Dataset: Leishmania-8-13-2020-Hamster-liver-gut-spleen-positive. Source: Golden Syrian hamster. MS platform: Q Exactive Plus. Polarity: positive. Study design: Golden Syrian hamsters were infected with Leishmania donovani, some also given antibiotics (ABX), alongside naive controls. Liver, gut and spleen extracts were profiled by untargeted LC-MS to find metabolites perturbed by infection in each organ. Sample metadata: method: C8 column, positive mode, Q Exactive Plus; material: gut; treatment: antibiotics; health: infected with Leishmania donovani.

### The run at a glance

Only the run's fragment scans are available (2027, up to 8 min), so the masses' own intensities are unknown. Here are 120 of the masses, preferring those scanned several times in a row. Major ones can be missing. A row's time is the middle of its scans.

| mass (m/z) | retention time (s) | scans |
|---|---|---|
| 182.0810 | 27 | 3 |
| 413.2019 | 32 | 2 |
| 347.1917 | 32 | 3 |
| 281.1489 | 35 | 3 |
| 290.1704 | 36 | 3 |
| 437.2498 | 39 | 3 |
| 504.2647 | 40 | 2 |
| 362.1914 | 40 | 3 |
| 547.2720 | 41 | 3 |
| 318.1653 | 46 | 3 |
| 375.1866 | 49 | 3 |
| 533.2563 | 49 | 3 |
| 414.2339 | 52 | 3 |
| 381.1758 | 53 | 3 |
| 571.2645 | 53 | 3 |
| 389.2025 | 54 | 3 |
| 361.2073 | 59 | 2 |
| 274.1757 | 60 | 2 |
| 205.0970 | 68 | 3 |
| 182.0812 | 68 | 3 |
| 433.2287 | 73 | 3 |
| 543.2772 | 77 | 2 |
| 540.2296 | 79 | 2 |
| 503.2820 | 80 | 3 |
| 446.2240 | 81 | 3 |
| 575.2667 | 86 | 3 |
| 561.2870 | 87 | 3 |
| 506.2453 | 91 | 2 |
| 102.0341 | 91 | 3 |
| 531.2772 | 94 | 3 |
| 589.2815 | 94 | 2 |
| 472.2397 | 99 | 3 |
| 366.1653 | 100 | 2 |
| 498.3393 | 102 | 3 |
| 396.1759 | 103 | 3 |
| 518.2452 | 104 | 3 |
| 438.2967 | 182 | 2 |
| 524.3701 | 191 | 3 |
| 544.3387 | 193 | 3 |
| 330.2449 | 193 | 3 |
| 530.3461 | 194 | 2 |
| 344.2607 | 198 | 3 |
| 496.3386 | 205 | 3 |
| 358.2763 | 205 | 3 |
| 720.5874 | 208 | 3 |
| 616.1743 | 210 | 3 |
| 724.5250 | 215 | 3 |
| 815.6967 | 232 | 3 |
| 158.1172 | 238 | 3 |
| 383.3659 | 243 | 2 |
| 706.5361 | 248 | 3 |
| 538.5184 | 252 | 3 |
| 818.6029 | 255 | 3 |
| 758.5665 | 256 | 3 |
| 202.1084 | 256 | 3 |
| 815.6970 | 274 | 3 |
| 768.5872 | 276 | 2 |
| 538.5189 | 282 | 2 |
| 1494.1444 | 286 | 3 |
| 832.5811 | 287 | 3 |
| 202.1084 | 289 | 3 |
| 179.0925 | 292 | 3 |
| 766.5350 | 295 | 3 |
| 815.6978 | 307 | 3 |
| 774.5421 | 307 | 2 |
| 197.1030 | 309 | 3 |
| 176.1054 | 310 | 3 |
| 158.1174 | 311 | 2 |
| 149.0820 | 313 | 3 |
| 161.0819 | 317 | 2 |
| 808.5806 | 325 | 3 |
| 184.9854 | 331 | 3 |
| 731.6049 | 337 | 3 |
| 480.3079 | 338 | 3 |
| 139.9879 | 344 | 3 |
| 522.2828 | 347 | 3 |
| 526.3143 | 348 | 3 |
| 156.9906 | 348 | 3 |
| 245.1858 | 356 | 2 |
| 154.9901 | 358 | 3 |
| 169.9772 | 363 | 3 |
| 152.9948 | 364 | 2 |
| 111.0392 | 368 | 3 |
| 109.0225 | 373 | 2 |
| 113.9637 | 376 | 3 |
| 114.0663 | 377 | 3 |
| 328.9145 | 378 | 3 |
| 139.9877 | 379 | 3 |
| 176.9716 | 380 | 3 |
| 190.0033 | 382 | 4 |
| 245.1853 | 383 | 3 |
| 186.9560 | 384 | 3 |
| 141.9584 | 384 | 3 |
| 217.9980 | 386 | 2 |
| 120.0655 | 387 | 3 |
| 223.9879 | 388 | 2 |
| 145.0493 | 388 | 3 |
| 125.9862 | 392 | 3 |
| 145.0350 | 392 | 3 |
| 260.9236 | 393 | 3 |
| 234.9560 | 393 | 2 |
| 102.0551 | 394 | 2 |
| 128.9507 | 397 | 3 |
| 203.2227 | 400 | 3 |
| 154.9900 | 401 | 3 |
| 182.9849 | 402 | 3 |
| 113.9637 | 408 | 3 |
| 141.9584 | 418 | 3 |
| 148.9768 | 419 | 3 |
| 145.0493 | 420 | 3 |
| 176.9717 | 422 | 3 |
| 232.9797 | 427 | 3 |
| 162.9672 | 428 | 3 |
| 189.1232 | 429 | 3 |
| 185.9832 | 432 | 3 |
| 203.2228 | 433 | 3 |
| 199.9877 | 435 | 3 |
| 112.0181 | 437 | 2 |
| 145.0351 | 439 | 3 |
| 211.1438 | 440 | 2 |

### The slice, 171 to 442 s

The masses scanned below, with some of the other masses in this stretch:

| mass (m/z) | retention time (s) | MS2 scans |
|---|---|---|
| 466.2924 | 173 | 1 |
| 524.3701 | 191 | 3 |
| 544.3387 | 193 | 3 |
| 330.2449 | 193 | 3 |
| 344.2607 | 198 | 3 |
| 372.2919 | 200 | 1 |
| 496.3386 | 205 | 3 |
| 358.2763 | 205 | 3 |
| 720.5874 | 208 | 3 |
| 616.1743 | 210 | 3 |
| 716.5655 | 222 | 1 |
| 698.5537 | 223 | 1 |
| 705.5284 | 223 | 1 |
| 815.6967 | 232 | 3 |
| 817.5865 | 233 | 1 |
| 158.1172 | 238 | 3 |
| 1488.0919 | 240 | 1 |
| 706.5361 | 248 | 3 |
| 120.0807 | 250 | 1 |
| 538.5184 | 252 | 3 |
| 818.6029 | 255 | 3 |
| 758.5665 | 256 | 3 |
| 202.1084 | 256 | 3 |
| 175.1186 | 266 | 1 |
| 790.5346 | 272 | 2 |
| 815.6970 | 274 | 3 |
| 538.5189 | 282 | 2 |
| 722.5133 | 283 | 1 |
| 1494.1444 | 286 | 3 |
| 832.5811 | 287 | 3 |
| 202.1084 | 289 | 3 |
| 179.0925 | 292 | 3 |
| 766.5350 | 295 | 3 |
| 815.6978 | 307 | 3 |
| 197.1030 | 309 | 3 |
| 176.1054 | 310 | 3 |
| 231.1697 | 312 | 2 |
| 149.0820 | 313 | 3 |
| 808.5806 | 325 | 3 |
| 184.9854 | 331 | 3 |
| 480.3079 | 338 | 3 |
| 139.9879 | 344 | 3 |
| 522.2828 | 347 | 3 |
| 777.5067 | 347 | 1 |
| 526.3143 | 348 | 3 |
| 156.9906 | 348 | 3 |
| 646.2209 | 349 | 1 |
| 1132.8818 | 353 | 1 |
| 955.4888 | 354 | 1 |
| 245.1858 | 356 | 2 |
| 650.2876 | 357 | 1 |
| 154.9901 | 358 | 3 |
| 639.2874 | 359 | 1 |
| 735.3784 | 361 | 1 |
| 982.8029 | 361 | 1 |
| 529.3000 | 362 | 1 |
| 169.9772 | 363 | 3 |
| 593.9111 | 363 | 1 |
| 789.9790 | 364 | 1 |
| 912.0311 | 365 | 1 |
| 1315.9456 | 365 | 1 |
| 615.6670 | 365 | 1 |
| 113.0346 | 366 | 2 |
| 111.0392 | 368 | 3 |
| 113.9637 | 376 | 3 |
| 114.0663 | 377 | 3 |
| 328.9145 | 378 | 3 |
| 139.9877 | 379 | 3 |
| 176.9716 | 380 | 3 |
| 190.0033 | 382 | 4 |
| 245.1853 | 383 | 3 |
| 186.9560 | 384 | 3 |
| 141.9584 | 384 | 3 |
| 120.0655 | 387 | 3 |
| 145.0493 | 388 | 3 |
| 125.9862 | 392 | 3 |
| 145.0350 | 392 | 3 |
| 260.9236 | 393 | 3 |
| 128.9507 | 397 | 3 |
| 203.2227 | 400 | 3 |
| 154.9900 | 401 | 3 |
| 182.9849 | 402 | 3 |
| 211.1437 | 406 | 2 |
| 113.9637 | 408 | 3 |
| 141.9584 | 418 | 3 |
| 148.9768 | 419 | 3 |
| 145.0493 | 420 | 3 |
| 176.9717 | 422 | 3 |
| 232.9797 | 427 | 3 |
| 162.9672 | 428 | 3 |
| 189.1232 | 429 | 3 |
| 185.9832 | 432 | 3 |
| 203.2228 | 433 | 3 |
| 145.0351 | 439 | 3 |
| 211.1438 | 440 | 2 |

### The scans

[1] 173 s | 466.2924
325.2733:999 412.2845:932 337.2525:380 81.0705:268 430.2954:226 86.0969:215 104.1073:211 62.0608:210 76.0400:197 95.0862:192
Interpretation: Tentative composition C22H45NO7P+. (p = 0.87).
Peak assignments:
- 62.0608 C2H8NO+
- 76.0400 C2H6NO2+
- 81.0705 C6H9+
- 86.0969 C5H12N+
- 95.0862 C7H11+
- 104.1073 C5H14NO+
- 325.2733 C20H37O3+
- 337.2525 C17H38O4P+
- 412.2845 C19H43NO6P+

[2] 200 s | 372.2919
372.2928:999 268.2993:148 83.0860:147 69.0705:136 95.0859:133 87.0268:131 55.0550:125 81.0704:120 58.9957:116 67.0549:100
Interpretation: Ion C21H42NO2S+, likely [M+H]+ of C21H41NO2S; structure open. (p = 0.90).
Possible structures for C21H41NO2S [M+H]+ (probability):
- CCCCCCCCCCCCCCCCCC1NC(C(=O)O)CS1 (in silico) 20%
- something else 80%
Peak assignments:
- 55.0550 C4H7+
- 58.9957 C2H3S+
- 67.0549 C5H7+
- 69.0705 C5H9+
- 81.0704 C6H9+
- 83.0860 C6H11+
- 87.0268 C4H7S+
- 95.0859 C7H11+
- 372.2928 precursor

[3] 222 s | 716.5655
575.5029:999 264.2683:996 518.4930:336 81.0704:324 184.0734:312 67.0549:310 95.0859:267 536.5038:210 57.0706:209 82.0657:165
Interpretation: C40H78NO9+ fits the precursor's mass; [M+H]+ of C40H77NO9. Structure not assigned.
Peak assignments:
- 57.0706 C4H9+
- 67.0549 C5H7+
- 81.0704 C6H9+
- 82.0657 C5H8N+
- 95.0859 C7H11+
- 264.2683 C18H34N+
- 518.4930 C34H64NO2+
- 536.5038 C34H66NO3+
- 575.5029 C37H67O4+

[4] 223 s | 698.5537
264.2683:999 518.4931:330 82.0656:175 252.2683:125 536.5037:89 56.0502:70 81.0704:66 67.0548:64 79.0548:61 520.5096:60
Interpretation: Appears at about the same time as scan 3, and together they fit one molecule, C40H77NO9, as [M+H]+ there and [M+H-H2O]+ here. Without that clue: The fragments point to hexosylceramide: HexCer 18:1;O2/16:1, C40H75NO8, [M+H]+. Double-bond positions are not determined.
Peak assignments:
- 56.0502 C3H6N+
- 67.0548 C5H7+
- 79.0548 C6H7+
- 81.0704 C6H9+
- 82.0656 C5H8N+
- 252.2683 C17H34N+
- 264.2683 C18H34N+
- 518.4931 C34H64NO2+
- 520.5096 C34H66NO2+
- 536.5037 C34H66NO3+

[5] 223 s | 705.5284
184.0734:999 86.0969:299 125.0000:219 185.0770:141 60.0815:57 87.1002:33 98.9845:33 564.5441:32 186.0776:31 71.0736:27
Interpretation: Low-mass fragments fit 86.0969 C5H12N+, 60.0815 C3H10N+.

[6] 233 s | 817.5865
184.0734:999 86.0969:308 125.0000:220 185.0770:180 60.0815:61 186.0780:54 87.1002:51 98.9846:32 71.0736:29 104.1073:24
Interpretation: Low-mass fragments fit 86.0969 C5H12N+, 60.0815 C3H10N+.

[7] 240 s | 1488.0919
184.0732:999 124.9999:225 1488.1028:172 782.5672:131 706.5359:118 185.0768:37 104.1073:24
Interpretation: Tentative composition C82H157N2O16P2+.
Peak assignments:
- 124.9999 C2H6O4P+
- 184.0732 C5H15NO4P+
- 1488.1028 precursor

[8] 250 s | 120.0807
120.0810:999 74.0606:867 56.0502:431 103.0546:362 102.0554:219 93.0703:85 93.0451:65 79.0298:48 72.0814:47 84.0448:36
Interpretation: The ion is C8H10N+.

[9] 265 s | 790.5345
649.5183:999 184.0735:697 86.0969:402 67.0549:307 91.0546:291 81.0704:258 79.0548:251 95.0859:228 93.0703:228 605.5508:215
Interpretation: The ion is C45H77NO8P+. (p = 1.00).
Peak assignments:
- 67.0549 C5H7+
- 79.0548 C6H7+
- 81.0704 C6H9+
- 86.0969 C5H12N+
- 91.0546 C7H7+
- 93.0703 C7H9+
- 95.0859 C7H11+
- 184.0735 C5H15NO4P+
- 605.5508 C39H73O4+

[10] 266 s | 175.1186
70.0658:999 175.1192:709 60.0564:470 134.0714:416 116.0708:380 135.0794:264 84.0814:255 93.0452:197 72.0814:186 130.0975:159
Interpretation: Likely Arginine, NC(N)=NCCCC(N)C(=O)O (C6H14N4O2, [M+H]+). (p = 0.79).
Possible structures for C6H14N4O2 [M+H]+ (probability):
- Arginine, NC(N)=NCCCC(N)C(=O)O 79%
- something else 21%
Peak assignments:
- 70.0658 C4H8N+
- 72.0814 C4H10N+
- 84.0814 C5H10N+
- 93.0452 C5H5N2+
- 116.0708 C5H10NO2+ from *CCCC(N)C(=O)O
- 130.0975 C5H12N3O+
- 175.1192 precursor

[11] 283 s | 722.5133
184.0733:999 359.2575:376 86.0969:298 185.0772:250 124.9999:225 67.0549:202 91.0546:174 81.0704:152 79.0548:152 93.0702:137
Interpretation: Tentative composition C41H73NO7P+. (p = 0.87).
Peak assignments:
- 67.0549 C5H7+
- 79.0548 C6H7+
- 81.0704 C6H9+
- 86.0969 C5H12N+
- 91.0546 C7H7+
- 93.0702 C7H9+
- 124.9999 C2H6O4P+
- 184.0733 C5H15NO4P+
- 359.2575 C23H35O3+

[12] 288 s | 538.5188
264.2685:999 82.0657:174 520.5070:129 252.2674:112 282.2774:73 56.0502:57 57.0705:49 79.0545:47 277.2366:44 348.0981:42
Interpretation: A weak lead: Cer 34:1;O2, C34H67NO3, [M+H]+. This scan alone may not settle the call. (p = 0.62).
Peak assignments:
- 56.0502 C3H6N+
- 57.0705 C4H9+
- 79.0545 C6H7+
- 82.0657 C5H8N+
- 264.2685 C18H34N+

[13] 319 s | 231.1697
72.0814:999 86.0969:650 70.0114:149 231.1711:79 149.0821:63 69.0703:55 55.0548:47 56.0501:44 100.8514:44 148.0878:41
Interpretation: Tentatively ValylIsoleucine, CCC(C)C(NC(=O)C(N)C(C)C)C(=O)O or a related isomer (C11H22N2O3, [M+H]+). (p = 0.54). Class: Carboxylic acids and derivatives.
Peak assignments:
- 55.0548 C4H7+
- 56.0501 C3H6N+
- 69.0703 C5H9+
- 72.0814 C4H10N+
- 86.0969 C5H12N+
- 231.1711 precursor

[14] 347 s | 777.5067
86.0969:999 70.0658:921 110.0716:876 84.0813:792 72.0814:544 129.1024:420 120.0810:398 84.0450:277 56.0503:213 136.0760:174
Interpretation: Low-mass fragments fit 136.0760 C8H10NO+, 120.0810 C8H10N+, 110.0716 C5H8N3+, 86.0969 C5H12N+, 84.0813 C5H10N+, 84.0450 C4H6NO+, 72.0814 C4H10N+, 70.0658 C4H8N+, 56.0503 C3H6N+. Often a marker: 136.0760 (tyrosine immonium), 120.0810 (phenylalanine immonium), 110.0716 (histidine immonium); isomers are possible.

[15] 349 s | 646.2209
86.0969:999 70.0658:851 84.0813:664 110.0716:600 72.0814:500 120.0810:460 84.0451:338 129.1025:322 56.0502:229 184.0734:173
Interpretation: Low-mass fragments fit 120.0810 C8H10N+, 110.0716 C5H8N3+, 86.0969 C5H12N+, 84.0813 C5H10N+, 84.0451 C4H6NO+, 72.0814 C4H10N+, 70.0658 C4H8N+, 56.0502 C3H6N+. Often a marker: 120.0810 (phenylalanine immonium), 110.0716 (histidine immonium), 84.0813 (lysine or pipecolate immonium); isomers are possible. Ranked ion formulas (unconfirmed): C34H36N3O8S+, score 0.09.

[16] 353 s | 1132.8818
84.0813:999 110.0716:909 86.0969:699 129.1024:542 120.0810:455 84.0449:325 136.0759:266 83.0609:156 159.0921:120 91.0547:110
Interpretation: Low-mass fragments fit 159.0921 C10H11N2+, 120.0810 C8H10N+, 110.0716 C5H8N3+, 91.0547 C7H7+, 86.0969 C5H12N+, 84.0813 C5H10N+, 84.0449 C4H6NO+, 83.0609 C4H7N2+. Often a marker: 120.0810 (phenylalanine immonium), 110.0716 (histidine immonium), 84.0813 (lysine or pipecolate immonium); isomers are possible.

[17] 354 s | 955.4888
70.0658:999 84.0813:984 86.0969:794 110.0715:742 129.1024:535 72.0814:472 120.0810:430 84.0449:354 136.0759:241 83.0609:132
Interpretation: Low-mass fragments fit 120.0810 C8H10N+, 110.0715 C5H8N3+, 86.0969 C5H12N+, 84.0813 C5H10N+, 84.0449 C4H6NO+, 83.0609 C4H7N2+, 72.0814 C4H10N+, 70.0658 C4H8N+. Often a marker: 120.0810 (phenylalanine immonium), 110.0715 (histidine immonium), 86.0969 (leucine or isoleucine immonium); isomers are possible.

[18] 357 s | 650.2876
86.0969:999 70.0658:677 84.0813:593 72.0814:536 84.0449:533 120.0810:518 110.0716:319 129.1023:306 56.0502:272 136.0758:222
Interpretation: Low-mass fragments fit 120.0810 C8H10N+, 110.0716 C5H8N3+, 86.0969 C5H12N+, 84.0813 C5H10N+, 84.0449 C4H6NO+, 72.0814 C4H10N+, 70.0658 C4H8N+, 56.0502 C3H6N+. Often a marker: 120.0810 (phenylalanine immonium), 110.0716 (histidine immonium), 84.0813 (lysine or pipecolate immonium); isomers are possible.

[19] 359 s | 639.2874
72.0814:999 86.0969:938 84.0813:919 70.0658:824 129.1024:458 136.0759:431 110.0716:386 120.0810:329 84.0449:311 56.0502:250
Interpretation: Low-mass fragments fit 120.0810 C8H10N+, 110.0716 C5H8N3+, 86.0969 C5H12N+, 84.0813 C5H10N+, 84.0449 C4H6NO+, 72.0814 C4H10N+, 70.0658 C4H8N+, 56.0502 C3H6N+. Often a marker: 120.0810 (phenylalanine immonium), 110.0716 (histidine immonium), 86.0969 (leucine or isoleucine immonium); isomers are possible.

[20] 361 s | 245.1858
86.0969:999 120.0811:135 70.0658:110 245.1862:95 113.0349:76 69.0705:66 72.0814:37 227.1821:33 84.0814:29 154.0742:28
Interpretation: Tentative: H-Leu-Ile-OH (C12H24N2O3, [M+H]+), CCC(C)C(NC(=O)C(N)CC(C)C)C(=O)O, or a close isomer. The spectrum does not separate it from Leucylleucine (CC(C)CC(N)C(=O)NC(CC(C)C)C(=O)O).
Peak assignments:
- 69.0705 C5H9+
- 70.0658 C4H8N+
- 72.0814 C4H10N+
- 84.0814 C5H10N+
- 86.0969 C5H12N+
- 120.0811 C8H10N+
- 245.1862 precursor

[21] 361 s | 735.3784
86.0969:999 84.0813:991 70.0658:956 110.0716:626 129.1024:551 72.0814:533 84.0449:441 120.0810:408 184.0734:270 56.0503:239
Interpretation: Low-mass fragments fit 120.0810 C8H10N+, 110.0716 C5H8N3+, 86.0969 C5H12N+, 84.0813 C5H10N+, 84.0449 C4H6NO+, 72.0814 C4H10N+, 70.0658 C4H8N+, 56.0503 C3H6N+. Often a marker: 120.0810 (phenylalanine immonium), 110.0716 (histidine immonium), 84.0813 (lysine or pipecolate immonium); isomers are possible.

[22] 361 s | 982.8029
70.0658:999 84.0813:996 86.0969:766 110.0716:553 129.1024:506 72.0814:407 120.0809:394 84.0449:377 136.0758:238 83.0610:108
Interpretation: Low-mass fragments fit 120.0809 C8H10N+, 110.0716 C5H8N3+, 86.0969 C5H12N+, 84.0813 C5H10N+, 84.0449 C4H6NO+, 83.0610 C4H7N2+, 72.0814 C4H10N+, 70.0658 C4H8N+. Often a marker: 120.0809 (phenylalanine immonium), 110.0716 (histidine immonium), 86.0969 (leucine or isoleucine immonium); isomers are possible.

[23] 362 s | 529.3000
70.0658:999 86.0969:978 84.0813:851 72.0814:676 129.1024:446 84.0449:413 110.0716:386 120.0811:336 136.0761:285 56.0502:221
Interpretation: Low-mass fragments fit 136.0761 C8H10NO+, 120.0811 C8H10N+, 110.0716 C5H8N3+, 86.0969 C5H12N+, 84.0813 C5H10N+, 84.0449 C4H6NO+, 72.0814 C4H10N+, 70.0658 C4H8N+, 56.0502 C3H6N+. Often a marker: 136.0761 (tyrosine immonium), 120.0811 (phenylalanine immonium), 110.0716 (histidine immonium); isomers are possible.

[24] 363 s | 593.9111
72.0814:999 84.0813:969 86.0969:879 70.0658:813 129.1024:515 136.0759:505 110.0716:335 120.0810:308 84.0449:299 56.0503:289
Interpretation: Low-mass fragments fit 120.0810 C8H10N+, 110.0716 C5H8N3+, 86.0969 C5H12N+, 84.0813 C5H10N+, 84.0449 C4H6NO+, 72.0814 C4H10N+, 70.0658 C4H8N+, 56.0503 C3H6N+. Often a marker: 120.0810 (phenylalanine immonium), 110.0716 (histidine immonium), 86.0969 (leucine or isoleucine immonium); isomers are possible.

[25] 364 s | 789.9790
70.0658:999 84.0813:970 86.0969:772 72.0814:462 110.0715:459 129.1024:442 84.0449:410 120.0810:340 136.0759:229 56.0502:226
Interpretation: Low-mass fragments fit 120.0810 C8H10N+, 110.0715 C5H8N3+, 86.0969 C5H12N+, 84.0813 C5H10N+, 84.0449 C4H6NO+, 72.0814 C4H10N+, 70.0658 C4H8N+, 56.0502 C3H6N+. Often a marker: 120.0810 (phenylalanine immonium), 110.0715 (histidine immonium), 86.0969 (leucine or isoleucine immonium); isomers are possible.

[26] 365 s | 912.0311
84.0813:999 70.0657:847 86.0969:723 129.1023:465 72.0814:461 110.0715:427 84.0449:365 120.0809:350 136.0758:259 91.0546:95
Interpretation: Low-mass fragments fit 120.0809 C8H10N+, 110.0715 C5H8N3+, 91.0546 C7H7+, 86.0969 C5H12N+, 84.0813 C5H10N+, 84.0449 C4H6NO+, 72.0814 C4H10N+, 70.0657 C4H8N+. Often a marker: 120.0809 (phenylalanine immonium), 110.0715 (histidine immonium), 86.0969 (leucine or isoleucine immonium); isomers are possible.

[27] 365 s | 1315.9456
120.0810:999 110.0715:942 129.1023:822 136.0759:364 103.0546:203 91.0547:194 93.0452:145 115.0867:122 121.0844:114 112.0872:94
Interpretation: Low-mass fragments fit 120.0810 C8H10N+, 115.0867 C5H11N2O+, 112.0872 C5H10N3+, 110.0715 C5H8N3+, 103.0546 C8H7+, 93.0452 C5H5N2+, 91.0547 C7H7+. Often a marker: 120.0810 (phenylalanine immonium), 110.0715 (histidine immonium), 91.0547 (benzyl or tropylium); isomers are possible.

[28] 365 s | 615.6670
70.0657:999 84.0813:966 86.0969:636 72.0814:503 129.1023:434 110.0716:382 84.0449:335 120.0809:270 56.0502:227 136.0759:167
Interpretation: Low-mass fragments fit 120.0809 C8H10N+, 110.0716 C5H8N3+, 86.0969 C5H12N+, 84.0813 C5H10N+, 84.0449 C4H6NO+, 72.0814 C4H10N+, 70.0657 C4H8N+, 56.0502 C3H6N+. Often a marker: 120.0809 (phenylalanine immonium), 110.0716 (histidine immonium), 86.0969 (leucine or isoleucine immonium); isomers are possible.

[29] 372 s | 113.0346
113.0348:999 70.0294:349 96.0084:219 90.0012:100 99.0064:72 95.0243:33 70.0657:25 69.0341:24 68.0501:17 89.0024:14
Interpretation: The ion is C4H5N2O2+. May be an in-source fragment. (p = 1.00).
Peak assignments:
- 70.0294 C3H4NO+
- 95.0243 C4H3N2O+
- 96.0084 C4H2NO2+
- 113.0348 precursor

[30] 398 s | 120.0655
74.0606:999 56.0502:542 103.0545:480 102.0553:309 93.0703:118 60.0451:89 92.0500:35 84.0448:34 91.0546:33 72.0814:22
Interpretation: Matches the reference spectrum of threonine. Formula C4H9NO3, ion [M+H]+, structure CC(O)C(N)C(=O)O. Alternative with the same formula: N-Methylserine (CNC(CO)C(=O)O).
Peak assignments:
- 56.0502 C3H6N+
- 74.0606 C3H8NO+
- 84.0448 C4H6NO+
- 102.0553 C4H8NO2+

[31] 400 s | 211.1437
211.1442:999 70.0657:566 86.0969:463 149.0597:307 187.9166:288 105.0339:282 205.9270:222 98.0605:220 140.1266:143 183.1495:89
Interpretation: The ion is C11H19N2O2+. (p = 1.00). Class: Carboxylic acids and derivatives.
Possible structures for C11H18N2O2 [M+H]+ (probability):
- Cyclo(proline-leucine), CC(C)CC1NC(=O)C2CCCN2C1=O 13%
- something else 87%
Peak assignments:
- 70.0657 C4H8N+
- 86.0969 C5H12N+
- 98.0605 C5H8NO+
- 105.0339 C7H5O+
- 183.1495 C10H19N2O+
- 211.1442 precursor

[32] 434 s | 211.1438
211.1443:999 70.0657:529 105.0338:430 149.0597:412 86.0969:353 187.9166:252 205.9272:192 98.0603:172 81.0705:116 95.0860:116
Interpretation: The ion is C11H19N2O2+. (p = 0.95). Class: Carboxylic acids and derivatives.
Peak assignments:
- 70.0657 C4H8N+
- 81.0705 C6H9+
- 86.0969 C5H12N+
- 95.0860 C7H11+
- 98.0603 C5H8NO+
- 105.0338 C7H5O+
- 211.1443 precursor

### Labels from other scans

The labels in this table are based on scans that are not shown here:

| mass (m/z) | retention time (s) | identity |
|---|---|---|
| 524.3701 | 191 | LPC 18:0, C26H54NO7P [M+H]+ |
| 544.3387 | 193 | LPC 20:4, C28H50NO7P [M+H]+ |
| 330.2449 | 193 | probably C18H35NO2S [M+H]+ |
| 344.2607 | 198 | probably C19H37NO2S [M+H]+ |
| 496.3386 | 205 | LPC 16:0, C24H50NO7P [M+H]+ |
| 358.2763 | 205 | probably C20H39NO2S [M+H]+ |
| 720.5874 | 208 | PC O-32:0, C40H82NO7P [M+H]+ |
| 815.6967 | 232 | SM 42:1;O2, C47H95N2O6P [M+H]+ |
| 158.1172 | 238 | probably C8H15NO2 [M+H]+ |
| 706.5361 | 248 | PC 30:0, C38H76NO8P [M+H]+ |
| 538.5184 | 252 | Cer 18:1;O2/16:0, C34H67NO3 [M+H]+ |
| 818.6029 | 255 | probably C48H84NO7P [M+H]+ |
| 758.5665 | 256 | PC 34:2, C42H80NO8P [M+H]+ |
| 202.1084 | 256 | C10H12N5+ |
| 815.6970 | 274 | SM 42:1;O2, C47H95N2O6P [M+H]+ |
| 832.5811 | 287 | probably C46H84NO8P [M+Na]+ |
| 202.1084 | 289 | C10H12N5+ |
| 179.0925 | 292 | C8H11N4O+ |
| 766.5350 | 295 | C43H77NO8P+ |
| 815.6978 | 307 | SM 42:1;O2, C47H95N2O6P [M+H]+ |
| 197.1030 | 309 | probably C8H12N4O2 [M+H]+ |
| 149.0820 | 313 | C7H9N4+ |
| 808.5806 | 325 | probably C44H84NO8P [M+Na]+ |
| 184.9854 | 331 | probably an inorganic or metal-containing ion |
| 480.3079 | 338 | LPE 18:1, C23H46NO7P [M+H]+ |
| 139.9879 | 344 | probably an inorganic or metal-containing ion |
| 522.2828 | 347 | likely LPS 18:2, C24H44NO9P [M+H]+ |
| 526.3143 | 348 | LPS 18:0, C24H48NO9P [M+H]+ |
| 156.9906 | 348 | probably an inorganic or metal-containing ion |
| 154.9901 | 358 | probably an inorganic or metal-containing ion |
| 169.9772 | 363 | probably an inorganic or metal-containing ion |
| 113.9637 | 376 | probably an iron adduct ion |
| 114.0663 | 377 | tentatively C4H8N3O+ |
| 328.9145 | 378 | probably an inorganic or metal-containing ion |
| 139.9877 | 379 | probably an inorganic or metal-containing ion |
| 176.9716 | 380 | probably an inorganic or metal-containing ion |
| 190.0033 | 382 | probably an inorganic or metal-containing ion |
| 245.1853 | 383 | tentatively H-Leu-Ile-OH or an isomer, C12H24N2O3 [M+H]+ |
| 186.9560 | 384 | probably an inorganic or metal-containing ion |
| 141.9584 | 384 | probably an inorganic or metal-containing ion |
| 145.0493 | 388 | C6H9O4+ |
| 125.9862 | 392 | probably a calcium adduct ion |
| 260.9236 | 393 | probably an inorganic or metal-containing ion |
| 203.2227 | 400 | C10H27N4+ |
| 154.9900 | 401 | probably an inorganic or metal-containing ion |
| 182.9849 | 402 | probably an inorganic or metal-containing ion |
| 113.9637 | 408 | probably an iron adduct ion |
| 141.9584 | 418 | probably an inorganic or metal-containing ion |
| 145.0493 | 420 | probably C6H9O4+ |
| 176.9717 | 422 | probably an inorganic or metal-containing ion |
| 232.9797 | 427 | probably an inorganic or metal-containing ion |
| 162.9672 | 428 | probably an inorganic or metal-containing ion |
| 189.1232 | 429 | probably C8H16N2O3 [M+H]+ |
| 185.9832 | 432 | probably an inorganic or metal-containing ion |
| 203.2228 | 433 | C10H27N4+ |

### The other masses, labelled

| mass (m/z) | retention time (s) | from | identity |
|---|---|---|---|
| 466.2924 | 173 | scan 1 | tentatively C22H45NO7P+ |
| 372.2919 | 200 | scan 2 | probably C21H41NO2S [M+H]+ |
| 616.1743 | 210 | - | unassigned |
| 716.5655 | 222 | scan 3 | probably C40H77NO9 [M+H]+ |
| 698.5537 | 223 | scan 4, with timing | HexCer 18:1;O2/16:1, C40H75NO8 [M+H]+, though it may just be [M+H-H2O]+ of the molecule that gives 716.5655 (C40H77NO9) |
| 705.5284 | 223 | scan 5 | unassigned |
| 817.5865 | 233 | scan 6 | unassigned |
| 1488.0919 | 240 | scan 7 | tentatively C82H157N2O16P2+ |
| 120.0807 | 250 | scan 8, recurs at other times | probably C8H10N+ (perhaps background, or a peak's tail) |
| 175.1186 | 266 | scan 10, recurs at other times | likely Arginine, C6H14N4O2 [M+H]+ (perhaps background, or a peak's tail) |
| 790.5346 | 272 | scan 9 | C45H77NO8P+ |
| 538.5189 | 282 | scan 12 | tentatively Cer 34:1;O2, C34H67NO3 [M+H]+ |
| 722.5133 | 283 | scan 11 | tentatively C41H73NO7P+ |
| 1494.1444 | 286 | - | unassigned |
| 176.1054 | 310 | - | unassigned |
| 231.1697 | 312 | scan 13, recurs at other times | tentatively ValylIsoleucine or an isomer, C11H22N2O3 [M+H]+ (perhaps background, or a peak's tail) |
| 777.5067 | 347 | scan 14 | unassigned |
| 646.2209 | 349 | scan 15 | unassigned |
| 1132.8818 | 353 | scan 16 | unassigned |
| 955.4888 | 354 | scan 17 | unassigned |
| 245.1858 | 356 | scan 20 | tentatively H-Leu-Ile-OH or an isomer, C12H24N2O3 [M+H]+ |
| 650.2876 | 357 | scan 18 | unassigned |
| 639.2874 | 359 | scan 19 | unassigned |
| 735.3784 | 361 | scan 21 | unassigned |
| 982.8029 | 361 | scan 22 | unassigned |
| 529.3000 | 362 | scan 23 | unassigned |
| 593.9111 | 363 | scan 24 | unassigned |
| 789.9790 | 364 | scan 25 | unassigned |
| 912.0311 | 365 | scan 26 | unassigned |
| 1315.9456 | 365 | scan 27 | unassigned |
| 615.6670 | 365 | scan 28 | unassigned |
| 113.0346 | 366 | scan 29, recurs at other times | C4H5N2O2+ (perhaps background, or a peak's tail) |
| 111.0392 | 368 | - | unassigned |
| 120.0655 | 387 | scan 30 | putatively threonine or an isomer, C4H9NO3 [M+H]+ |
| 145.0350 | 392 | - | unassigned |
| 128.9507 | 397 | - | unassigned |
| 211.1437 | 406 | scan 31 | C11H19N2O2+ |
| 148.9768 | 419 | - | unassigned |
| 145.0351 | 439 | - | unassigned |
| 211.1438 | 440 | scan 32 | C11H19N2O2+ |